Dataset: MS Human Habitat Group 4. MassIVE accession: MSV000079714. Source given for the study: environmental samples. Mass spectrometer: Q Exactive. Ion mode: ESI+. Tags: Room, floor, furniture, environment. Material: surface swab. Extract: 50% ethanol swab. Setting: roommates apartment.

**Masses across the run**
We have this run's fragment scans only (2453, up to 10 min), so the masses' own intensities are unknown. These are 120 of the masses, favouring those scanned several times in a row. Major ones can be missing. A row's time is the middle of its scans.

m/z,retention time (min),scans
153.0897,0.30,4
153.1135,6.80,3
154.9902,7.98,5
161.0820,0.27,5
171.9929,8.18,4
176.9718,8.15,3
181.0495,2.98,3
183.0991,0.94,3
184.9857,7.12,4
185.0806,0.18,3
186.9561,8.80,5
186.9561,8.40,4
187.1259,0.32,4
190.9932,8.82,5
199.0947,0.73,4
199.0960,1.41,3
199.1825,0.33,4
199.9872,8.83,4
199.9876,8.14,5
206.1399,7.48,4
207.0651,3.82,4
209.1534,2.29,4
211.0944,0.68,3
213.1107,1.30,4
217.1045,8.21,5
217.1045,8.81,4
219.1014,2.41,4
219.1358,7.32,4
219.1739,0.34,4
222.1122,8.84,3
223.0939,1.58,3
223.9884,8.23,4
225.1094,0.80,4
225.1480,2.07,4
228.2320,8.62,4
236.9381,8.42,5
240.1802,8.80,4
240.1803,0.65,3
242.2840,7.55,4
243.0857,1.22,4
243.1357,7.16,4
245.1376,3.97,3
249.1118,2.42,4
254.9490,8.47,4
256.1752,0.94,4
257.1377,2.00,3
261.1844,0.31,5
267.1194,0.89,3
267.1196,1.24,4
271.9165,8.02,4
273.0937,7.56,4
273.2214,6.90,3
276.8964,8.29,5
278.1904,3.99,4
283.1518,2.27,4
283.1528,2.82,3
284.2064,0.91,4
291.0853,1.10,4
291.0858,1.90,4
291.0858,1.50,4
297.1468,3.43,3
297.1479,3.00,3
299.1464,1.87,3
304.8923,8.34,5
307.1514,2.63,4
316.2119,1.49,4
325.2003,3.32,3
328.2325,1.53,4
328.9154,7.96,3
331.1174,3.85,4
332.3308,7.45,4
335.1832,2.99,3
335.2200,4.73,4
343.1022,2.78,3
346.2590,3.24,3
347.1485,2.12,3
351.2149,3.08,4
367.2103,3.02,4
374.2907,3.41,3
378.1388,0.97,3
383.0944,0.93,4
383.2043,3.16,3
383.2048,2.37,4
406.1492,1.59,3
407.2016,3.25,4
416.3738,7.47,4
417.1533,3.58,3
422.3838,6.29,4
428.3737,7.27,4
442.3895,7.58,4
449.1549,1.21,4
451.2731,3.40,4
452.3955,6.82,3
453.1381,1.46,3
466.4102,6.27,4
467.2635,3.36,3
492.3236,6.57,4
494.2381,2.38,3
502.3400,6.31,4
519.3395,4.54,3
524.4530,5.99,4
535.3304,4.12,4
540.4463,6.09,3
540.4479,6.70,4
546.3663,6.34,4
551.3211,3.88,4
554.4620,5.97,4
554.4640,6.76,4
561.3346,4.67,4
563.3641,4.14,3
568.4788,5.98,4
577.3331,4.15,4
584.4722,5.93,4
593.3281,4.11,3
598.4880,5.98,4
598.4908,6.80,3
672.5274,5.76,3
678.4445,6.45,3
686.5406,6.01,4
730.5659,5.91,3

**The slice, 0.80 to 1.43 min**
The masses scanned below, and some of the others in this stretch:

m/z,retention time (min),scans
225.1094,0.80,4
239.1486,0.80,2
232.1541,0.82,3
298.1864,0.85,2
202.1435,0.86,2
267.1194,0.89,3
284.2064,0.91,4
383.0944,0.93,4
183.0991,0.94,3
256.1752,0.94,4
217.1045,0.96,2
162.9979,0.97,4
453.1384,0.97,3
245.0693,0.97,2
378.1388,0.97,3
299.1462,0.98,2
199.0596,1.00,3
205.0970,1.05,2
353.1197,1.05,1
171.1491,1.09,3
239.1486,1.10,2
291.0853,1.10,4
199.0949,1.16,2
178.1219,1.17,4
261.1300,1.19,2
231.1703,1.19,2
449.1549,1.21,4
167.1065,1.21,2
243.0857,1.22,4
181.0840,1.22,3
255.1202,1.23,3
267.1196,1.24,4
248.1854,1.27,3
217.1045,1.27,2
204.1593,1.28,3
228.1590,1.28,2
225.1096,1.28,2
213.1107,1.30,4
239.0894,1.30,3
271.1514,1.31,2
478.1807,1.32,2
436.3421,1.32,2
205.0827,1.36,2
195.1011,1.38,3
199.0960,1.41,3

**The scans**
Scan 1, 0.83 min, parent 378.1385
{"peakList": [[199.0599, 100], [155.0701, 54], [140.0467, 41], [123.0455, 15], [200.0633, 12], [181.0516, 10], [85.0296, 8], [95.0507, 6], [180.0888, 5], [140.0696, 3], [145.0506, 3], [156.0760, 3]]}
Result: [M+NH4]+ of C15H20O10: Glucosyringic acid, COc1cc(C(=O)O)cc(OC)c1OC1OC(CO)C(O)C(O)C1O, or an isomer much like it. Confidence 0.94.
Ranked candidates for C15H20O10 [M+NH4]+: 40% Glucosyringic acid, COc1cc(C(=O)O)cc(OC)c1OC1OC(CO)C(O)C(O)C1O; 12% Benzoic acid + 1O, 2MeO, O-Hex, COc1cc(C(=O)OC2OC(CO)C(O)C(O)C2O)cc(OC)c1O; 48% none of these
Assigned peaks: m/z 140.0467 C7H8O3+•; m/z 155.0701 C8H11O3+; m/z 199.0599 C9H11O5+

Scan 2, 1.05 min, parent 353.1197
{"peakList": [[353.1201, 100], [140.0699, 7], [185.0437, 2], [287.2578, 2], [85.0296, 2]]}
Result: Tentative composition C15H22NaO8+. Another ion of the same compound would help confirm this.

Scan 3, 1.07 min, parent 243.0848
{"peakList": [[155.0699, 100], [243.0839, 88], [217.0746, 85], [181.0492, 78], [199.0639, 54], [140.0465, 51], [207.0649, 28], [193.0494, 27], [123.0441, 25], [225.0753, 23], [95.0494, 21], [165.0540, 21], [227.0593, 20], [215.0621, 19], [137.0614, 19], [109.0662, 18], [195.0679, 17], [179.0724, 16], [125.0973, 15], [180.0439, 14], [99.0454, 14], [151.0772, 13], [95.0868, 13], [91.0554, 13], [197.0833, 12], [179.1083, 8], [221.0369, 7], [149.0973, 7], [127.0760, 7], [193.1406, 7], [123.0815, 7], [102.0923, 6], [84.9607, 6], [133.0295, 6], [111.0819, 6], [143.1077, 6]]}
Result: Neutral losses: H2O to 225.0753, 2 H2O to 207.0649. Fragments with one fitting formula: 127.0760 C7H11O2+, 123.0441 C7H7O2+, 95.0494 C6H7O+. No confident formula. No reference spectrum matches.

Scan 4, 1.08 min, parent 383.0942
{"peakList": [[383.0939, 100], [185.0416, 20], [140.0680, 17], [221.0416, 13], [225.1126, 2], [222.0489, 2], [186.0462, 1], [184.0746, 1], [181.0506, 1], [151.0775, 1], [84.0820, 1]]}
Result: This mass peaks at the same time as that of scan 1, and together they fit one molecule, C15H20O10, as [M+NH4]+ there and [M+Na]+ here. The ion is then C15H20NaO10+.
Ranked candidates for C15H20O10 [M+Na]+: 11% Benzoic acid + 1O, 2MeO, O-Hex, COc1cc(C(=O)OC2OC(CO)C(O)C(O)C2O)cc(OC)c1O; 10% Glucosyringic acid, COc1cc(C(=O)O)cc(OC)c1OC1OC(CO)C(O)C(O)C1O; 6% COc1cc(C(=O)OC2OC(CO)C(O)C(O)C2O)cc(O)c1OC; 73% none of these
Assigned peaks: m/z 181.0506 C9H9O4+; m/z 185.0416 C6H10NaO5+; m/z 221.0416 C9H10NaO5+; m/z 225.1126 C12H17O4+; m/z 383.0939 precursor

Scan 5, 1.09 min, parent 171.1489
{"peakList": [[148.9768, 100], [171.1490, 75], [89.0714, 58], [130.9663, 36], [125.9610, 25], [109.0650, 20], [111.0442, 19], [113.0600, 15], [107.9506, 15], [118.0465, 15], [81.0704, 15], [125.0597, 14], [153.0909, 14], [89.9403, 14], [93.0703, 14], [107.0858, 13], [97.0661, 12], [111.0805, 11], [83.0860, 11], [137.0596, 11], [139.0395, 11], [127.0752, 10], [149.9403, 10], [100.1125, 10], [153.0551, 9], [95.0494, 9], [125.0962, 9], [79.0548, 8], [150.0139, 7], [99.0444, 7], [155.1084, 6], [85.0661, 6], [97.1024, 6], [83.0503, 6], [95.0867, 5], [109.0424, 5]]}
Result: Tentative composition C9H19N2O+. Much of the strong signal is not assigned to this ion.

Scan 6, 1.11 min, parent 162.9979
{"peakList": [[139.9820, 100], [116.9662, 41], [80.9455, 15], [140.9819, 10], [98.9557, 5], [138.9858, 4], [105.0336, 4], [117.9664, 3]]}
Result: Likely inorganic or metal-containing ion. Confidence 0.80.

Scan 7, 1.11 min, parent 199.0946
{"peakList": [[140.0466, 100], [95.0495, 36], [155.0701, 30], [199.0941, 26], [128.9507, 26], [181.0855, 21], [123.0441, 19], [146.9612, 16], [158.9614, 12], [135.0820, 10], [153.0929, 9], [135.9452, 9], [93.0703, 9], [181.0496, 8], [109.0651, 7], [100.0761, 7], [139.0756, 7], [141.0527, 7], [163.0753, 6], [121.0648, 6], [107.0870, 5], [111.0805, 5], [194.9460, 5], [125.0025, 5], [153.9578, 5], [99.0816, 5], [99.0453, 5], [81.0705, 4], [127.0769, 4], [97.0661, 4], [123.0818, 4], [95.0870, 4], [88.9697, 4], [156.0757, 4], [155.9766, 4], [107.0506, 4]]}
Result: Neutral losses: H2O to 181.0855. Fragments with one fitting formula: 123.0441 C7H7O2+, 121.0648 C8H9O+, 111.0805 C7H11O+. No confident formula. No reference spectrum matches.

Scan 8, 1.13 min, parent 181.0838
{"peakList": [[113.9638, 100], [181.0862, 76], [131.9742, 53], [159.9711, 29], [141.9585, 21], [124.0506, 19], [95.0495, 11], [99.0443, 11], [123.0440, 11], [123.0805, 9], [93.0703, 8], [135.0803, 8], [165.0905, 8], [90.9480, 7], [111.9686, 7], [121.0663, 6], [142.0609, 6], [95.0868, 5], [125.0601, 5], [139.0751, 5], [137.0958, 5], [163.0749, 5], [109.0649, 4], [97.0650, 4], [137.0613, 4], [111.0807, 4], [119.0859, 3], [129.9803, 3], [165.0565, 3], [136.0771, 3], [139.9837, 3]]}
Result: Fragments with one fitting formula: 142.0609 C5H8N3O2+, 135.0803 C9H11O+, 125.0601 C7H9O2+, 124.0506 C5H6N3O+, 123.0440 C7H7O2+, 99.0443 C5H7O2+. No confident formula. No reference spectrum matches.

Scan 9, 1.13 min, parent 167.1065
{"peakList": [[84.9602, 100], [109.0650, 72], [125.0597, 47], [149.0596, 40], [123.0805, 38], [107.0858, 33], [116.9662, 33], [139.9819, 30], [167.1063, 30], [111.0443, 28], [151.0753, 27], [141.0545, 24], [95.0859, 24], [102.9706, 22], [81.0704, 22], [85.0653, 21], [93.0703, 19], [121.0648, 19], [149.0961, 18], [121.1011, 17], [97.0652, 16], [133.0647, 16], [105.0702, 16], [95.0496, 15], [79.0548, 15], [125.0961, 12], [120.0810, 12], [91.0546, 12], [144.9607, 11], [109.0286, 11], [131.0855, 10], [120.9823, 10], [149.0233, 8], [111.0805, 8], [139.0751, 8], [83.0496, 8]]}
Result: Neutral losses: C3H6 to 125.0597, C2H6O to 121.0648, C4H8 to 111.0443, C2H4O2 to 107.0858. Fragments with one fitting formula: 149.0961 C10H13O+, 125.0597 C7H9O2+, 121.1011 C9H13+, 121.0648 C8H9O+, 120.0810 C8H10N+, 111.0805 C7H11O+, 111.0443 C6H7O2+, 109.0650 C7H9O+, 109.0286 C6H5O2+, 107.0858 C8H11+, 105.0702 C8H9+, 97.0652 C6H9O+, 95.0859 C7H11+, 95.0496 C6H7O+, 93.0703 C7H9+, 91.0546 C7H7+, 85.0653 C5H9O+, 83.0496 C5H7O+, 81.0704 C6H9+, 79.0548 C6H7+. No confident formula. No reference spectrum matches.

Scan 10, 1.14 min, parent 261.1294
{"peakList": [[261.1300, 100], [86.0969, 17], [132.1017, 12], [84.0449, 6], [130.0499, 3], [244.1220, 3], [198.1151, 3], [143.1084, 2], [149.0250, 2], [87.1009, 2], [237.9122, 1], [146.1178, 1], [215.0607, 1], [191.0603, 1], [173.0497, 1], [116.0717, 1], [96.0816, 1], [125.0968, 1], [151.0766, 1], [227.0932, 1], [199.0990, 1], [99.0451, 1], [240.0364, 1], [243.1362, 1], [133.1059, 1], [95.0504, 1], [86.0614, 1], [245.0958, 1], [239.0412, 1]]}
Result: No confident formula. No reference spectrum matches.

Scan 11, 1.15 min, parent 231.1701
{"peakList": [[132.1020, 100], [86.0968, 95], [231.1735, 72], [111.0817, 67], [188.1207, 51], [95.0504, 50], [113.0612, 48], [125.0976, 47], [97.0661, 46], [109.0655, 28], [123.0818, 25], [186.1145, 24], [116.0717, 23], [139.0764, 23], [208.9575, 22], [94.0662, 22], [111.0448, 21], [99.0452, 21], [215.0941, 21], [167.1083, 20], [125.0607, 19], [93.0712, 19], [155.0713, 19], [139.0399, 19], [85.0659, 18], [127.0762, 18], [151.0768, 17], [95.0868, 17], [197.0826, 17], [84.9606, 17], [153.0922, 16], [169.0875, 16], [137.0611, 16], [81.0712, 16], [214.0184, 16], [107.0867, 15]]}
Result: Tentative composition C11H23N2O3+. This scan alone may not settle the call.

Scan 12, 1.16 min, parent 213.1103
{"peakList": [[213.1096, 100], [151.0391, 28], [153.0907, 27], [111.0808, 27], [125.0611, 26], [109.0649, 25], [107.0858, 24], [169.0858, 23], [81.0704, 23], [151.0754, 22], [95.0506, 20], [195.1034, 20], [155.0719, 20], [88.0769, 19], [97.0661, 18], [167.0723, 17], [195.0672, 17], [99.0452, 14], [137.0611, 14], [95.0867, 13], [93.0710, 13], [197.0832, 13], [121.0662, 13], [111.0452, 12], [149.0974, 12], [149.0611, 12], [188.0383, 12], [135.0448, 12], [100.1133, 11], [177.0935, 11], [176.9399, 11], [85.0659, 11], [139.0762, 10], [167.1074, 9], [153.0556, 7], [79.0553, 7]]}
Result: Tentative composition C9H18NaO4+. This spectrum alone may not be enough to confirm it.

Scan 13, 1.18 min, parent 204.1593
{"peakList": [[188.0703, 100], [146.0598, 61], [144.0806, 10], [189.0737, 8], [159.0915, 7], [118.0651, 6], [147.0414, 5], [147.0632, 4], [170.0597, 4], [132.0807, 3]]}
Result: No confident formula. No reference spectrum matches.

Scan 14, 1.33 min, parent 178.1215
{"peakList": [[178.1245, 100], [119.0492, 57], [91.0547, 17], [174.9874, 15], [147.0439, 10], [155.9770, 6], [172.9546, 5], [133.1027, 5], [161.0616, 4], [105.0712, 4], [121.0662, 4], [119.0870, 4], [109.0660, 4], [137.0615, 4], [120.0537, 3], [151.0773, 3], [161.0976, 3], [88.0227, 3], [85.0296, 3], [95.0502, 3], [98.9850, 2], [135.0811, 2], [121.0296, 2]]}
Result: Neutral losses: C3H9N to 119.0492. Fragments with one fitting formula: 91.0547 C7H7+. No confident formula. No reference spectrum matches.

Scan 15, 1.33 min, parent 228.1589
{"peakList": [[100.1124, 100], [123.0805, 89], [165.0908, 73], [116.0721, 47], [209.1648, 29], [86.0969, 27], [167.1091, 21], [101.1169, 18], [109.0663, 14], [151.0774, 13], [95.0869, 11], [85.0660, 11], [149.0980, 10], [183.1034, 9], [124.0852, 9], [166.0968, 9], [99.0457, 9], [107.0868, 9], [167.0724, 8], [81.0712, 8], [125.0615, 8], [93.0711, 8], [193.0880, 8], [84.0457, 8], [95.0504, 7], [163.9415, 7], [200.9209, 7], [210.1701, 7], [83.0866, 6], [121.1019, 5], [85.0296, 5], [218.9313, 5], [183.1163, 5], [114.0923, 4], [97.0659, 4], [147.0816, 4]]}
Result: C12H22NO3+; most likely C12H21NO3 as [M+H]+. No structure assigned. This scan alone may not settle the call. Confidence 0.70.
Assigned peaks: m/z 86.0969 C5H12N+; m/z 100.1124 C6H14N+; m/z 114.0923 C6H12NO+; m/z 121.1019 C9H13+; m/z 165.0908 C10H13O2+

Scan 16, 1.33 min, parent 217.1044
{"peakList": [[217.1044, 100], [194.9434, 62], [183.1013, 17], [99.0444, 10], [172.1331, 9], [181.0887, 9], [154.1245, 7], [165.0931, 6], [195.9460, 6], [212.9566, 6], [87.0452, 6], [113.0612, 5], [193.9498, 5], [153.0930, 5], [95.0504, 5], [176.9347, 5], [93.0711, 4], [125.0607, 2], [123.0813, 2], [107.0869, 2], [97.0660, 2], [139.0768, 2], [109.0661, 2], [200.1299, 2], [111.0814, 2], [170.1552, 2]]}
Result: Likely inorganic or metal-containing ion. This scan alone may not settle the call. Confidence 0.78.

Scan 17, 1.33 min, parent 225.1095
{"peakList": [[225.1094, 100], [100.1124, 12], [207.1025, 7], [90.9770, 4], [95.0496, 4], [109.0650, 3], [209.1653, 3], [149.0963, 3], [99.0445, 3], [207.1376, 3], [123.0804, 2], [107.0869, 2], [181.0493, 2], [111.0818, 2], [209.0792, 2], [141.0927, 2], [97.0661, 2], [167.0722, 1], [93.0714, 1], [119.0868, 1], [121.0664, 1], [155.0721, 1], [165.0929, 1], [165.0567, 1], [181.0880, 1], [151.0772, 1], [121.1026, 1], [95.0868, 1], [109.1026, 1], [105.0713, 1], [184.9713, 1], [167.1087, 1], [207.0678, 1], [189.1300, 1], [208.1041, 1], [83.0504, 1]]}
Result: Tentative composition C10H18NaO4+. This scan alone may not settle the call.

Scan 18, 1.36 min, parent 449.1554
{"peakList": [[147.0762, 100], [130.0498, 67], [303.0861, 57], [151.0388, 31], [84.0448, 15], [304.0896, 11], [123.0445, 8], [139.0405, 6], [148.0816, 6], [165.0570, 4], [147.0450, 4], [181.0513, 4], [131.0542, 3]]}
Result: C21H25N2O9+; most likely C21H24N2O9 as [M+H]+. No structure assigned. Confidence 0.88.
Ranked candidates for C21H24N2O9 [M+H]+: 15% NC(=O)CCC(NCc1c(O)cc(O)c2c1OC(c1ccc(O)c(O)c1)C(O)C2)C(=O)O (in silico); 85% none of these
Assigned peaks: m/z 84.0448 C4H6NO+; m/z 123.0445 C7H7O2+; m/z 130.0498 C5H8NO3+; m/z 147.0450 C9H7O2+; m/z 147.0762 C5H11N2O3+; m/z 151.0388 C8H7O3+; m/z 303.0861 C16H15O6+

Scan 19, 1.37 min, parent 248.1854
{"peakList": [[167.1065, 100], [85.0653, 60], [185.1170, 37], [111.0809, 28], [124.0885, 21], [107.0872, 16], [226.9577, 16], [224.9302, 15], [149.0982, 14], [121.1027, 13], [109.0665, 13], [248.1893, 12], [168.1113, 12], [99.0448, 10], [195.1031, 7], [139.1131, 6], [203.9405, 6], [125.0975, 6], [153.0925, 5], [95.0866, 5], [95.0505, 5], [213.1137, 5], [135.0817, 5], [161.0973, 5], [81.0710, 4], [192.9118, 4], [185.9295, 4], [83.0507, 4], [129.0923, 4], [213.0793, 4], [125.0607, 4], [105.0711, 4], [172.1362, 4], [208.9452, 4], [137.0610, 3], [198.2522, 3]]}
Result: C12H26NO4+; most likely C12H22O4 as [M+NH4]+. No structure assigned. Confidence 0.83.
Assigned peaks: m/z 85.0653 C5H9O+; m/z 95.0866 C7H11+; m/z 99.0448 C5H7O2+; m/z 111.0809 C7H11O+; m/z 125.0607 C7H9O2+; m/z 167.1065 C10H15O2+; m/z 185.1170 C10H17O3+

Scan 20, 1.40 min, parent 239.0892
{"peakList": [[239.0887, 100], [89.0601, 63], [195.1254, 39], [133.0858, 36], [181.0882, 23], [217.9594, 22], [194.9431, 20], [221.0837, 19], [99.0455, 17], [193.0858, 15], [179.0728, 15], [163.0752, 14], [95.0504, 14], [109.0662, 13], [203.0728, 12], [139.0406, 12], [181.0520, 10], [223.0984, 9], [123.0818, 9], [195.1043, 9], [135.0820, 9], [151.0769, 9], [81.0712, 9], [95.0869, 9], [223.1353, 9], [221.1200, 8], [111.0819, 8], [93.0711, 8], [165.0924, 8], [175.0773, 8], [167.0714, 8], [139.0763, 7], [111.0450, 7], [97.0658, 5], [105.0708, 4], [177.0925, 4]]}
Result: Composition C10H16NaO5+; not identified further. This scan alone may not settle the call.

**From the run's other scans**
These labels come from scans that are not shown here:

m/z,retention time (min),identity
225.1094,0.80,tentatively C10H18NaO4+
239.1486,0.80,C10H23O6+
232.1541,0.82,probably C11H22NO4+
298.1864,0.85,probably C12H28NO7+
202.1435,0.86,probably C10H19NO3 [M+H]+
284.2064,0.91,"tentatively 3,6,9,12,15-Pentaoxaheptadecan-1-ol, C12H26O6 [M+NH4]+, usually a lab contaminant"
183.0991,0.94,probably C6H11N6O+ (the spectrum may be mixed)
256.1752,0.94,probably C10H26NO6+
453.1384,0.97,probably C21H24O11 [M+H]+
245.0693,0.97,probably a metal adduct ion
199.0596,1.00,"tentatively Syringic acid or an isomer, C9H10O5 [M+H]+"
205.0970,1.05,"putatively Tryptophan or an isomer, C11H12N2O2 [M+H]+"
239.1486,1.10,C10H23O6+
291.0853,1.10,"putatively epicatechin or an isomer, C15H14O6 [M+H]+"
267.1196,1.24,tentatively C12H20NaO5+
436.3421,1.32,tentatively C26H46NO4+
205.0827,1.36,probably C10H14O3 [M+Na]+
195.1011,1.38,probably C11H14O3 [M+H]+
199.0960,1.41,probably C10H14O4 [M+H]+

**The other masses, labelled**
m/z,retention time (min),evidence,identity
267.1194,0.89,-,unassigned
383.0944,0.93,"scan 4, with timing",probably [M+Na]+ of the molecule that gives 378.1388 (Glucosyringic acid or an isomer)
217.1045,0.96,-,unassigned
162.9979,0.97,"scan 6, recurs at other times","probably an inorganic or metal-containing ion (perhaps background, or a peak's tail)"
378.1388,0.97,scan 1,"Glucosyringic acid or an isomer, C15H20O10 [M+NH4]+"
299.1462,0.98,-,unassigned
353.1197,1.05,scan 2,tentatively C15H22NaO8+
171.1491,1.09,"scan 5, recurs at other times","tentatively C9H19N2O+ (the spectrum may be mixed) (perhaps background, or a peak's tail)"
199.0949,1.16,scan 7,unassigned
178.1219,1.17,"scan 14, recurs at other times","unassigned (perhaps background, or a peak's tail)"
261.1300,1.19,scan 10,unassigned
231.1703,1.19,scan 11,tentatively C11H23N2O3+
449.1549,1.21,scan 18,probably C21H24N2O9 [M+H]+
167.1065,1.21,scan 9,unassigned
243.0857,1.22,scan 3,unassigned
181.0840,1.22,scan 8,unassigned
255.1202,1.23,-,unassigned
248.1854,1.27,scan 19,probably C12H22O4 [M+NH4]+
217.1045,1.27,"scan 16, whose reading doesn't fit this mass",unassigned
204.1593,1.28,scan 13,unassigned
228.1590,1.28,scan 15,probably C12H21NO3 [M+H]+
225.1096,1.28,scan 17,tentatively C10H18NaO4+
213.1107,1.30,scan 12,tentatively C9H18NaO4+
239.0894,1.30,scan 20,probably C10H16NaO5+
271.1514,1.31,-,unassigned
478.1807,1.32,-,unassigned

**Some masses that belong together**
- At 0.97 min, 2 masses probably come from one molecule, Glucosyringic acid or an isomer (C15H20O10): 378.1388 [M+NH4]+ and 383.0944 [M+Na]+.